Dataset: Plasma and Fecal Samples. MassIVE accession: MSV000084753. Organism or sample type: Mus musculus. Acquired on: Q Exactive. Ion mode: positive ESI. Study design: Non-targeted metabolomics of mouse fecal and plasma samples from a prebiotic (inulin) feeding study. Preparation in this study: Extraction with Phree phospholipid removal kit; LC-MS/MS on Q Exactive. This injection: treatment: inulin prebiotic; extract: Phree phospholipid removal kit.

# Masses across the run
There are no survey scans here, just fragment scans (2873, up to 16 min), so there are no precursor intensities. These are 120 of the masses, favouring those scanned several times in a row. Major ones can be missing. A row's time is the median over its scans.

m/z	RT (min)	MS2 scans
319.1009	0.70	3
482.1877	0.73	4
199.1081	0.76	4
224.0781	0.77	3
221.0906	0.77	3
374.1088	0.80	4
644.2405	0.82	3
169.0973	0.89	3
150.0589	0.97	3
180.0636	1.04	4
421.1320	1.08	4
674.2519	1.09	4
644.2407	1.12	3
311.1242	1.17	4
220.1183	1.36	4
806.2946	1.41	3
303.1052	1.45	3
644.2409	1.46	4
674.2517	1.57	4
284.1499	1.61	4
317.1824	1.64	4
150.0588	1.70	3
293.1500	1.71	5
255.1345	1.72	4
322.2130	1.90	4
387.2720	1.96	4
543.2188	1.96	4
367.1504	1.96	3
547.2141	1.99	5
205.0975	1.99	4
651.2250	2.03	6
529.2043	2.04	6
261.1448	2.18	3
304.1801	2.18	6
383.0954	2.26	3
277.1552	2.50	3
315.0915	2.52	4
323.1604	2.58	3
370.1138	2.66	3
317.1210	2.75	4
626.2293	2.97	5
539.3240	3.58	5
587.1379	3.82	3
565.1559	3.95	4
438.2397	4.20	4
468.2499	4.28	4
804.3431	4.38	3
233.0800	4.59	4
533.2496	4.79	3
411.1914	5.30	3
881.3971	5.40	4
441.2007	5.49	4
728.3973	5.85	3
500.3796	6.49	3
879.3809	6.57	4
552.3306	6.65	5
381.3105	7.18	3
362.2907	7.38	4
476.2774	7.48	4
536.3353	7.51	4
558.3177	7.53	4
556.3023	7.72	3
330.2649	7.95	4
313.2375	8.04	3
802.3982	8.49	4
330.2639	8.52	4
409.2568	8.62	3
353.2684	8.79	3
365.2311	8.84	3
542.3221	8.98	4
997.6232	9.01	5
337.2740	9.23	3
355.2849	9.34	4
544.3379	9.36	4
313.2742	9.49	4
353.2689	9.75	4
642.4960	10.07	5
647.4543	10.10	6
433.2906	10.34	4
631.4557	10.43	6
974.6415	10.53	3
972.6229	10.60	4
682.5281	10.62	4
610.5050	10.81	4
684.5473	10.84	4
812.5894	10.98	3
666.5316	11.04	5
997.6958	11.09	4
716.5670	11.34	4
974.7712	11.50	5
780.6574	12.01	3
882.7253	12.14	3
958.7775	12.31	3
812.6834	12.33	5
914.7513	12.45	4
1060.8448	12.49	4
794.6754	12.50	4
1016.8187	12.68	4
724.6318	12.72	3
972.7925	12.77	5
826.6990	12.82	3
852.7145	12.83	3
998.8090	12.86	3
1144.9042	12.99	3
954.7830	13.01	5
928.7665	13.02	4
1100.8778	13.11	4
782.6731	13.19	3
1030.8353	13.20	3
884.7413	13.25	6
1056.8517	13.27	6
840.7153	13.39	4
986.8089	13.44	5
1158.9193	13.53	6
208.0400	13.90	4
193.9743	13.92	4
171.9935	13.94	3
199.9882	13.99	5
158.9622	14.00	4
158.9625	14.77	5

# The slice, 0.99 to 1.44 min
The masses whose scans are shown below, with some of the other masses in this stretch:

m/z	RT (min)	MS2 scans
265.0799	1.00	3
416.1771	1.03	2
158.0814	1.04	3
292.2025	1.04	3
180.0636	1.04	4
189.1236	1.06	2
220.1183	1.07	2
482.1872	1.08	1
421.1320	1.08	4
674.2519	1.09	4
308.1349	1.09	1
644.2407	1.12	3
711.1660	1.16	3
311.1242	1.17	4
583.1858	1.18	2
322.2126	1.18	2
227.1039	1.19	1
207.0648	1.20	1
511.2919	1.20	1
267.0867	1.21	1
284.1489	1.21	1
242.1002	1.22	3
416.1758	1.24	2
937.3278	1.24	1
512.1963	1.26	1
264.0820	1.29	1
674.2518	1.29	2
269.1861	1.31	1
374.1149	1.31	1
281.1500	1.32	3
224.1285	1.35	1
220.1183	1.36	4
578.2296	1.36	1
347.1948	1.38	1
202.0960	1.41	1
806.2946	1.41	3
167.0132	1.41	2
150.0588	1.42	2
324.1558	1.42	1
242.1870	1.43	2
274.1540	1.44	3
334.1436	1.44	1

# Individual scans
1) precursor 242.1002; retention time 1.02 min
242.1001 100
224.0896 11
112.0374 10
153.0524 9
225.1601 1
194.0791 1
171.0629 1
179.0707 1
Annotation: Neutral formula C9H17NO5 ([M+Na]+); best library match pantothenic acid, SMILES CC(C)(CO)C(O)C(=O)NCCC(=O)O. Compound class: Organooxygen compounds.
Fragment ions: 242.1001: C9H17NNaO5+ (precursor); 224.0896: C9H15NNaO4+ (loss of H2O); 194.0791: C8H13NNaO3+ (loss of CH4O2); 171.0629: C6H12NaO4+ (loss of C3H5NO); 153.0524: C6H10NaO3+ (loss of C3H7NO2); 112.0374: C3H7NNaO2+

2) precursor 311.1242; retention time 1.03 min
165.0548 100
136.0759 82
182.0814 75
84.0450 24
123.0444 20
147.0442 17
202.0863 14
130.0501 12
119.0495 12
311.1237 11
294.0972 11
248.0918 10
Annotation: C14H18N2O6, seen as [M+H]+. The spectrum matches Glutamyltyrosine, C(=O)(O)C(N)CCC(=O)NC(Cc1ccc(O)cc1)C(=O)O (MSI level 2). No standard was run, so an isomer is possible. Belongs to Carboxylic acids and derivatives.
Fragment ions: 311.1237: C14H19N2O6+ (precursor); 294.0972: C14H16NO6+ (loss of NH3); 248.0918: C13H14NO4+ (loss of CH5NO2); 202.0863: C12H12NO2+; 182.0814: C9H12NO3+ from *NC(Cc1ccc(O)cc1)C(=O)O; 165.0548: C9H9O3+ from *C(Cc1ccc(O)cc1)C(=O)O; 147.0442: C9H7O2+; 136.0759: C8H10NO+ tyrosine immonium; 130.0501: C5H8NO3+ from *C(=O)CCC(N)C(=O)O; 123.0444: C7H7O2+; 119.0495: C8H7O+; 84.0450: C4H6NO+

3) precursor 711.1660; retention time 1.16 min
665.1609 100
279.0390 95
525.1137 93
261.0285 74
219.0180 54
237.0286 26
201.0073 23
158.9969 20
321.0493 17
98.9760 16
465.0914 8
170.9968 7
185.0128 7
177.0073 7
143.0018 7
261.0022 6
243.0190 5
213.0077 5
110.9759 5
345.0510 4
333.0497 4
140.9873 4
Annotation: Precursor loses CH2O2 to 665.1609. Ranked ion formulas (unconfirmed): C24H41O20P2+, score 0.24.

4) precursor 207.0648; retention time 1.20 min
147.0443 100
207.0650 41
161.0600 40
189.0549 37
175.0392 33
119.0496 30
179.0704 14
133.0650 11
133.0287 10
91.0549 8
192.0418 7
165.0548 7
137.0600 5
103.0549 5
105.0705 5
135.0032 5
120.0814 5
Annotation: The ion is C11H11O4+. (p = 1.00).
Fragment ions: 207.0650: C11H11O4+ (precursor); 189.0549: C11H9O3+ (loss of H2O); 179.0704: C10H11O3+ (loss of CO); 175.0392: C10H7O3+ (loss of CH4O); 165.0548: C9H9O3+ (loss of C2H2O); 161.0600: C10H9O2+ (loss of CH2O2); 147.0443: C9H7O2+ (loss of C2H4O2); 137.0600: C8H9O2+ (loss of C3H2O2); 133.0650: C9H9O+ (loss of C2H2O3); 133.0287: C8H5O2+ (loss of C3H6O2); 119.0496: C8H7O+ (loss of C3H4O3); 105.0705: C8H9+; 103.0549: C8H7+; 91.0549: C7H7+

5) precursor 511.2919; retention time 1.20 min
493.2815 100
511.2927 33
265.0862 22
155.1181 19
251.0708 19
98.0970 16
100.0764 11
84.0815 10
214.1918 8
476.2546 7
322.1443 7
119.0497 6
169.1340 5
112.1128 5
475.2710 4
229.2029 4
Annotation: Ion C28H39N4O5+, likely [M+H]+ of C28H38N4O5; structure open. (p = 0.96).
Fragment ions: 511.2927: C28H39N4O5+ (precursor); 493.2815: C28H37N4O4+ (loss of H2O); 476.2546: C28H34N3O4+ (loss of H2O + NH3); 475.2710: C28H35N4O3+ (loss of 2 H2O); 322.1443: C20H20NO3+; 265.0862: C17H13O3+; 251.0708: C16H11O3+; 229.2029: C11H25N4O+; 214.1918: C11H24N3O+; 169.1340: C9H17N2O+; 155.1181: C8H15N2O+; 119.0497: C8H7O+; 112.1128: C7H14N+; 100.0764: C5H10NO+; 98.0970: C6H12N+; 84.0815: C5H10N+

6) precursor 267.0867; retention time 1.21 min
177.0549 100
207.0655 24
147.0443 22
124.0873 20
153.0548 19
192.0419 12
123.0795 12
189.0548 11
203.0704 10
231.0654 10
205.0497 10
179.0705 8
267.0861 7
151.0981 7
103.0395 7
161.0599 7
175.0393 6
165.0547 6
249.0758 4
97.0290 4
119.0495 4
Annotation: The ion is C13H15O6+. (p = 0.95).
Fragment ions: 267.0861: C13H15O6+ (precursor); 249.0758: C13H13O5+ (loss of H2O); 231.0654: C13H11O4+ (loss of 2 H2O); 207.0655: C11H11O4+ (loss of C2H4O2); 205.0497: C11H9O4+ (loss of C2H6O2); 203.0704: C12H11O3+ (loss of CH2O2 + H2O); 192.0419: C10H8O4+•; 189.0548: C11H9O3+ (loss of C2H6O3); 179.0705: C10H11O3+ (loss of C3H4O3); 177.0549: C10H9O3+ (loss of C3H6O3); 175.0393: C10H7O3+ (loss of C3H8O3); 165.0547: C9H9O3+; 161.0599: C10H9O2+; 153.0548: C8H9O3+; 147.0443: C9H7O2+; 119.0495: C8H7O+; 103.0395: C4H7O3+; 97.0290: C5H5O2+

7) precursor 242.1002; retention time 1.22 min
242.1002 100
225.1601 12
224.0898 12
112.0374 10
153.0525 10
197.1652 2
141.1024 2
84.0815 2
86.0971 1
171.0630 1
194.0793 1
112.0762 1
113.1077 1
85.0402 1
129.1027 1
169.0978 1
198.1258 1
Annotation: [M+Na]+ of C9H17NO5, probably pantothenic acid, CC(C)(CO)C(O)C(=O)NCCC(=O)O. (p = 0.77). Likely class: Organooxygen compounds.
Chance of each structure for C9H17NO5 [M+Na]+: pantothenic acid, CC(C)(CO)C(O)C(=O)NCCC(=O)O: 77%; 3-[(2,4-dihydroxy-4-methylpentanoyl)amino]propanoic acid, CC(C)(O)CC(O)C(=O)NCCC(=O)O: 6%; CC(C)(CO)C(O)C(=O)OCCC(N)=O: 5%; other: 12%
Fragment ions: 242.1002: C9H17NNaO5+ (precursor); 224.0898: C9H15NNaO4+ (loss of H2O); 194.0793: C8H13NNaO3+ (loss of CH4O2); 171.0630: C6H12NaO4+ (loss of C3H5NO); 153.0525: C6H10NaO3+ (loss of C3H7NO2); 112.0762: C6H10NO+; 112.0374: C3H7NNaO2+; 86.0971: C5H12N+; 84.0815: C5H10N+

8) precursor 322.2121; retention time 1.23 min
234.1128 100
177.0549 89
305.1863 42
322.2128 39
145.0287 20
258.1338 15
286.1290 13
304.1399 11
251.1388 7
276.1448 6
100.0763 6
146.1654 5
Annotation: Ion C17H28N3O3+, likely [M+H]+ of C17H27N3O3; structure open. (p = 0.96). Likely class: Phenols.
Chance of each structure for C17H27N3O3 [M+H]+: COc1cc(C=CC(=O)NCCCNCCCCN)ccc1O (in silico): 18%; COc1cc(C=CC(=O)NCCCCNCCCN)ccc1O: 15%; other: 67%
Fragment ions: 322.2128: C17H28N3O3+ (precursor); 305.1863: C17H25N2O3+ (loss of NH3); 251.1388: C13H19N2O3+ (loss of C4H9N); 234.1128: C13H16NO3+ (loss of C4H12N2); 177.0549: C10H9O3+; 146.1654: C7H20N3+; 145.0287: C9H5O2+; 100.0763: C5H10NO+

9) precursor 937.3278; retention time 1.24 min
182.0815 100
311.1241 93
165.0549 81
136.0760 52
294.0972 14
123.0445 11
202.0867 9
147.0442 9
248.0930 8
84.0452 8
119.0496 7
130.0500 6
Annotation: By mass alone: 136.0760 C8H10NO+, 130.0500 C5H8NO3+, 123.0445 C7H7O2+, 84.0452 C4H6NO+. Commonly read as 136.0760 (tyrosine immonium), though other structures fit.

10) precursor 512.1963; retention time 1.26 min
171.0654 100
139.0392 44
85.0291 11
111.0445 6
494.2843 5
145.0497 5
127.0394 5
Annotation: Ion C20H34NO14+, likely [M+NH4]+ of C20H30O14; structure open. (p = 1.00). Likely class: Organooxygen compounds.
Fragment ions: 171.0654: C8H11O4+; 145.0497: C6H9O4+; 139.0392: C7H7O3+; 127.0394: C6H7O3+; 111.0445: C6H7O2+; 85.0291: C4H5O2+

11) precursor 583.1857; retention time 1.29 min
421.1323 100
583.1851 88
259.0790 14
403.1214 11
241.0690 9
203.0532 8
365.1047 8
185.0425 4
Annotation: Ion C21H36NaO17+, likely [M+Na]+ of C21H36O17; structure open. (p = 0.98). Likely class: Organooxygen compounds.
Fragment ions: 583.1851: C21H36NaO17+ (precursor); 421.1323: C15H26NaO12+; 403.1214: C15H24NaO11+; 365.1047: C12H22NaO11+; 259.0790: C9H16NaO7+; 241.0690: C9H14NaO6+; 203.0532: C6H12NaO6+; 185.0425: C6H10NaO5+

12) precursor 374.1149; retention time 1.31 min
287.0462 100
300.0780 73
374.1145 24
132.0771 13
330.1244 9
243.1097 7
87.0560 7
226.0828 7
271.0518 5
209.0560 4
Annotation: By mass alone: 87.0560 C3H7N2O+. Ranked ion formulas (unconfirmed): C16H19F3N3O2S+, score 0.27; C21H16N3O4+, score 0.09.

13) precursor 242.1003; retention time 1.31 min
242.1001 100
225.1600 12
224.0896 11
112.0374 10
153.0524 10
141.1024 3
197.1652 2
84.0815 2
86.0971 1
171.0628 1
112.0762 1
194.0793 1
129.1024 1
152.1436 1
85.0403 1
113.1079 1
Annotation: [M+Na]+ of C9H17NO5, probably pantothenic acid, CC(C)(CO)C(O)C(=O)NCCC(=O)O. (p = 0.77). Likely class: Organooxygen compounds.
Chance of each structure for C9H17NO5 [M+Na]+: pantothenic acid, CC(C)(CO)C(O)C(=O)NCCC(=O)O: 77%; 3-[(2,4-dihydroxy-4-methylpentanoyl)amino]propanoic acid, CC(C)(O)CC(O)C(=O)NCCC(=O)O: 6%; CC(C)(CO)C(O)C(=O)OCCC(N)=O: 5%; other: 12%
Fragment ions: 242.1001: C9H17NNaO5+ (precursor); 224.0896: C9H15NNaO4+ (loss of H2O); 194.0793: C8H13NNaO3+ (loss of CH4O2); 171.0628: C6H12NaO4+ (loss of C3H5NO); 153.0524: C6H10NaO3+ (loss of C3H7NO2); 112.0762: C6H10NO+; 112.0374: C3H7NNaO2+; 86.0971: C5H12N+; 84.0815: C5H10N+

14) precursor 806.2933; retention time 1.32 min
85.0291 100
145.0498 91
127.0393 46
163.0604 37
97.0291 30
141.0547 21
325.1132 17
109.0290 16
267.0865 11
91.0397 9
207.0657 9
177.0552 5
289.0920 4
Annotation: Ion C31H52NO23+, likely [M+NH4]+ of C31H48O23; structure open. (p = 0.99).
Chance of each structure for C31H48O23 [M+NH4]+: COc1cc(OC2OC(COC3OC(COC4OC(COC5OC(CO)C(O)C(O)C5O)C(O)C(O)C4O)C(O)C(O)C3O)C(O)C(O)C2O)ccc1O: 11%; other: 89%
Fragment ions: 325.1132: C12H21O10+; 289.0920: C12H17O8+; 267.0865: C13H15O6+; 207.0657: C11H11O4+; 177.0552: C10H9O3+; 163.0604: C6H11O5+; 145.0498: C6H9O4+; 141.0547: C7H9O3+; 127.0393: C6H7O3+; 109.0290: C6H5O2+; 97.0291: C5H5O2+; 91.0397: C3H7O3+; 85.0291: C4H5O2+

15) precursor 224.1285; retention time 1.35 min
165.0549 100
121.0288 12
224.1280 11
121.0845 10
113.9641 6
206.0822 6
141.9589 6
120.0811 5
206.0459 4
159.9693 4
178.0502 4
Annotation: The ion is C12H18NO3+. (p = 0.94).
Fragment ions: 224.1280: C12H18NO3+ (precursor); 165.0549: C9H9O3+ (loss of C3H9N); 121.0288: C7H5O2+; 120.0811: C8H10N+

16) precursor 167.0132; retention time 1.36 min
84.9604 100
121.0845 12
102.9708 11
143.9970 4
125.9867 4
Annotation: Reads as inorganic or metal-containing ion. (p = 0.80)

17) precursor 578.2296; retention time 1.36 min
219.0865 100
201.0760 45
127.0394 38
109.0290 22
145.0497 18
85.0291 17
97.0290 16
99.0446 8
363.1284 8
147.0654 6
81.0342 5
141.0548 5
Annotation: Tentative composition C21H40NO17+. (p = 0.84).
Fragment ions: 219.0865: C9H15O6+; 201.0760: C9H13O5+; 147.0654: C6H11O4+; 145.0497: C6H9O4+; 141.0548: C7H9O3+; 127.0394: C6H7O3+; 109.0290: C6H5O2+; 99.0446: C5H7O2+; 97.0290: C5H5O2+; 85.0291: C4H5O2+; 81.0342: C5H5O+

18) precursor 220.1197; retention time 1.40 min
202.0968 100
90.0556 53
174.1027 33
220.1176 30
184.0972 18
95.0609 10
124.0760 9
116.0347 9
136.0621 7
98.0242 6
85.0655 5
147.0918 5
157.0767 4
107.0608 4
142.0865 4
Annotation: Tentative composition C10H14N5O+. This spectrum alone may not be enough to confirm it. Much of the strong signal is not assigned to this ion.

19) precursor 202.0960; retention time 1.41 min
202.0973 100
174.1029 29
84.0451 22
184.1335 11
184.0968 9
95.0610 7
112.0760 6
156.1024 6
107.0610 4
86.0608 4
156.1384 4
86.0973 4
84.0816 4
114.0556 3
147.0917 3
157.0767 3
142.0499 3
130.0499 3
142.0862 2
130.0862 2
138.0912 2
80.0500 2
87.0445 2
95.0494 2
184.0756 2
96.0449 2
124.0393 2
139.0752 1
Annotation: By mass alone: 174.1029 C10H12N3+, 156.1024 C8H14NO2+, 147.0917 C9H11N2+, 142.0499 C6H8NO3+, 130.0499 C5H8NO3+, 112.0760 C6H10NO+, 107.0610 C6H7N2+, 96.0449 C5H6NO+, 95.0610 C5H7N2+, 95.0494 C6H7O+, 86.0973 C5H12N+, 86.0608 C4H8NO+, 84.0816 C5H10N+, 84.0451 C4H6NO+, 80.0500 C5H6N+. Commonly read as 84.0451 (glutamate or glutamine fragment), though other structures fit.

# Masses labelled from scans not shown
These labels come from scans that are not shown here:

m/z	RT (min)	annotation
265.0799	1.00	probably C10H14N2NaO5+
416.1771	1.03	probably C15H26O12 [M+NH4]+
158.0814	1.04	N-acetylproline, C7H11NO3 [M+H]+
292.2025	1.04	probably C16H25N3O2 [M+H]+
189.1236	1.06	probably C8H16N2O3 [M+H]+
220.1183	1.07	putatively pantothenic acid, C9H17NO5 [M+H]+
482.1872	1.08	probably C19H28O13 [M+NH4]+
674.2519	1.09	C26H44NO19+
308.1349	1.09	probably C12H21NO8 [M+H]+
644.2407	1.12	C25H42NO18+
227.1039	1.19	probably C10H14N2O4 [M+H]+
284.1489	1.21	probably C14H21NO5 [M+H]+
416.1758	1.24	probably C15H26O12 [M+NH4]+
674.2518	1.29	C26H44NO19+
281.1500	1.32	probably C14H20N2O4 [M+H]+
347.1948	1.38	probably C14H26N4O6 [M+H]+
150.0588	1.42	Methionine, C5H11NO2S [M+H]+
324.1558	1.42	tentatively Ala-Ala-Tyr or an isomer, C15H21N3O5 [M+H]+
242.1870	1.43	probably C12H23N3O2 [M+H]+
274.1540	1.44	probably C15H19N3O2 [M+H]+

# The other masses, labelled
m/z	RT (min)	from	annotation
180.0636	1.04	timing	probably [M+Na]+ of the molecule that gives 158.0814 (N-acetylproline)
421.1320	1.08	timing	probably [M+Na]+ of the molecule that gives 416.1771 (C15H26O12)
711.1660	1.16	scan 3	unknown
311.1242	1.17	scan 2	putatively Glutamyltyrosine, C14H18N2O6 [M+H]+
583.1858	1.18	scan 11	probably C21H36O17 [M+Na]+
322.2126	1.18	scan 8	probably C17H27N3O3 [M+H]+
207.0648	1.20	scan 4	C11H11O4+
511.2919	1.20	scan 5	probably C28H38N4O5 [M+H]+
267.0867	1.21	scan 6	C13H15O6+
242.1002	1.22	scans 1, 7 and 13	putatively pantothenic acid, C9H17NO5 [M+Na]+
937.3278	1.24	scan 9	unknown
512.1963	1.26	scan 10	probably C20H30O14 [M+NH4]+
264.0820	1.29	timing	probably [M+2Na-H]+ of the molecule that gives 242.1002 (putatively pantothenic acid)
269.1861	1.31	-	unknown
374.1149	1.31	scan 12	unknown
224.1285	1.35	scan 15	C12H18NO3+
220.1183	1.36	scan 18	tentatively C10H14N5O+ (the spectrum may be mixed)
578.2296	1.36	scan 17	tentatively C21H40NO17+
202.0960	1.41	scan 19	unknown
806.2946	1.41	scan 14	probably C31H48O23 [M+NH4]+
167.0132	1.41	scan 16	probably an inorganic or metal-containing ion
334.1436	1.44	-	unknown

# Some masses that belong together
- At 1.03 min, 2 masses probably come from one molecule, C15H26O12: 416.1771 [M+NH4]+ and 421.1320 [M+Na]+.
- At 1.04 min, 2 masses probably come from one molecule, N-acetylproline (C7H11NO3): 158.0814 [M+H]+ and 180.0636 [M+Na]+.
- At 1.22 min, 2 masses probably come from one molecule, putatively pantothenic acid (C9H17NO5): 242.1002 [M+Na]+ and 264.0820 [M+2Na-H]+.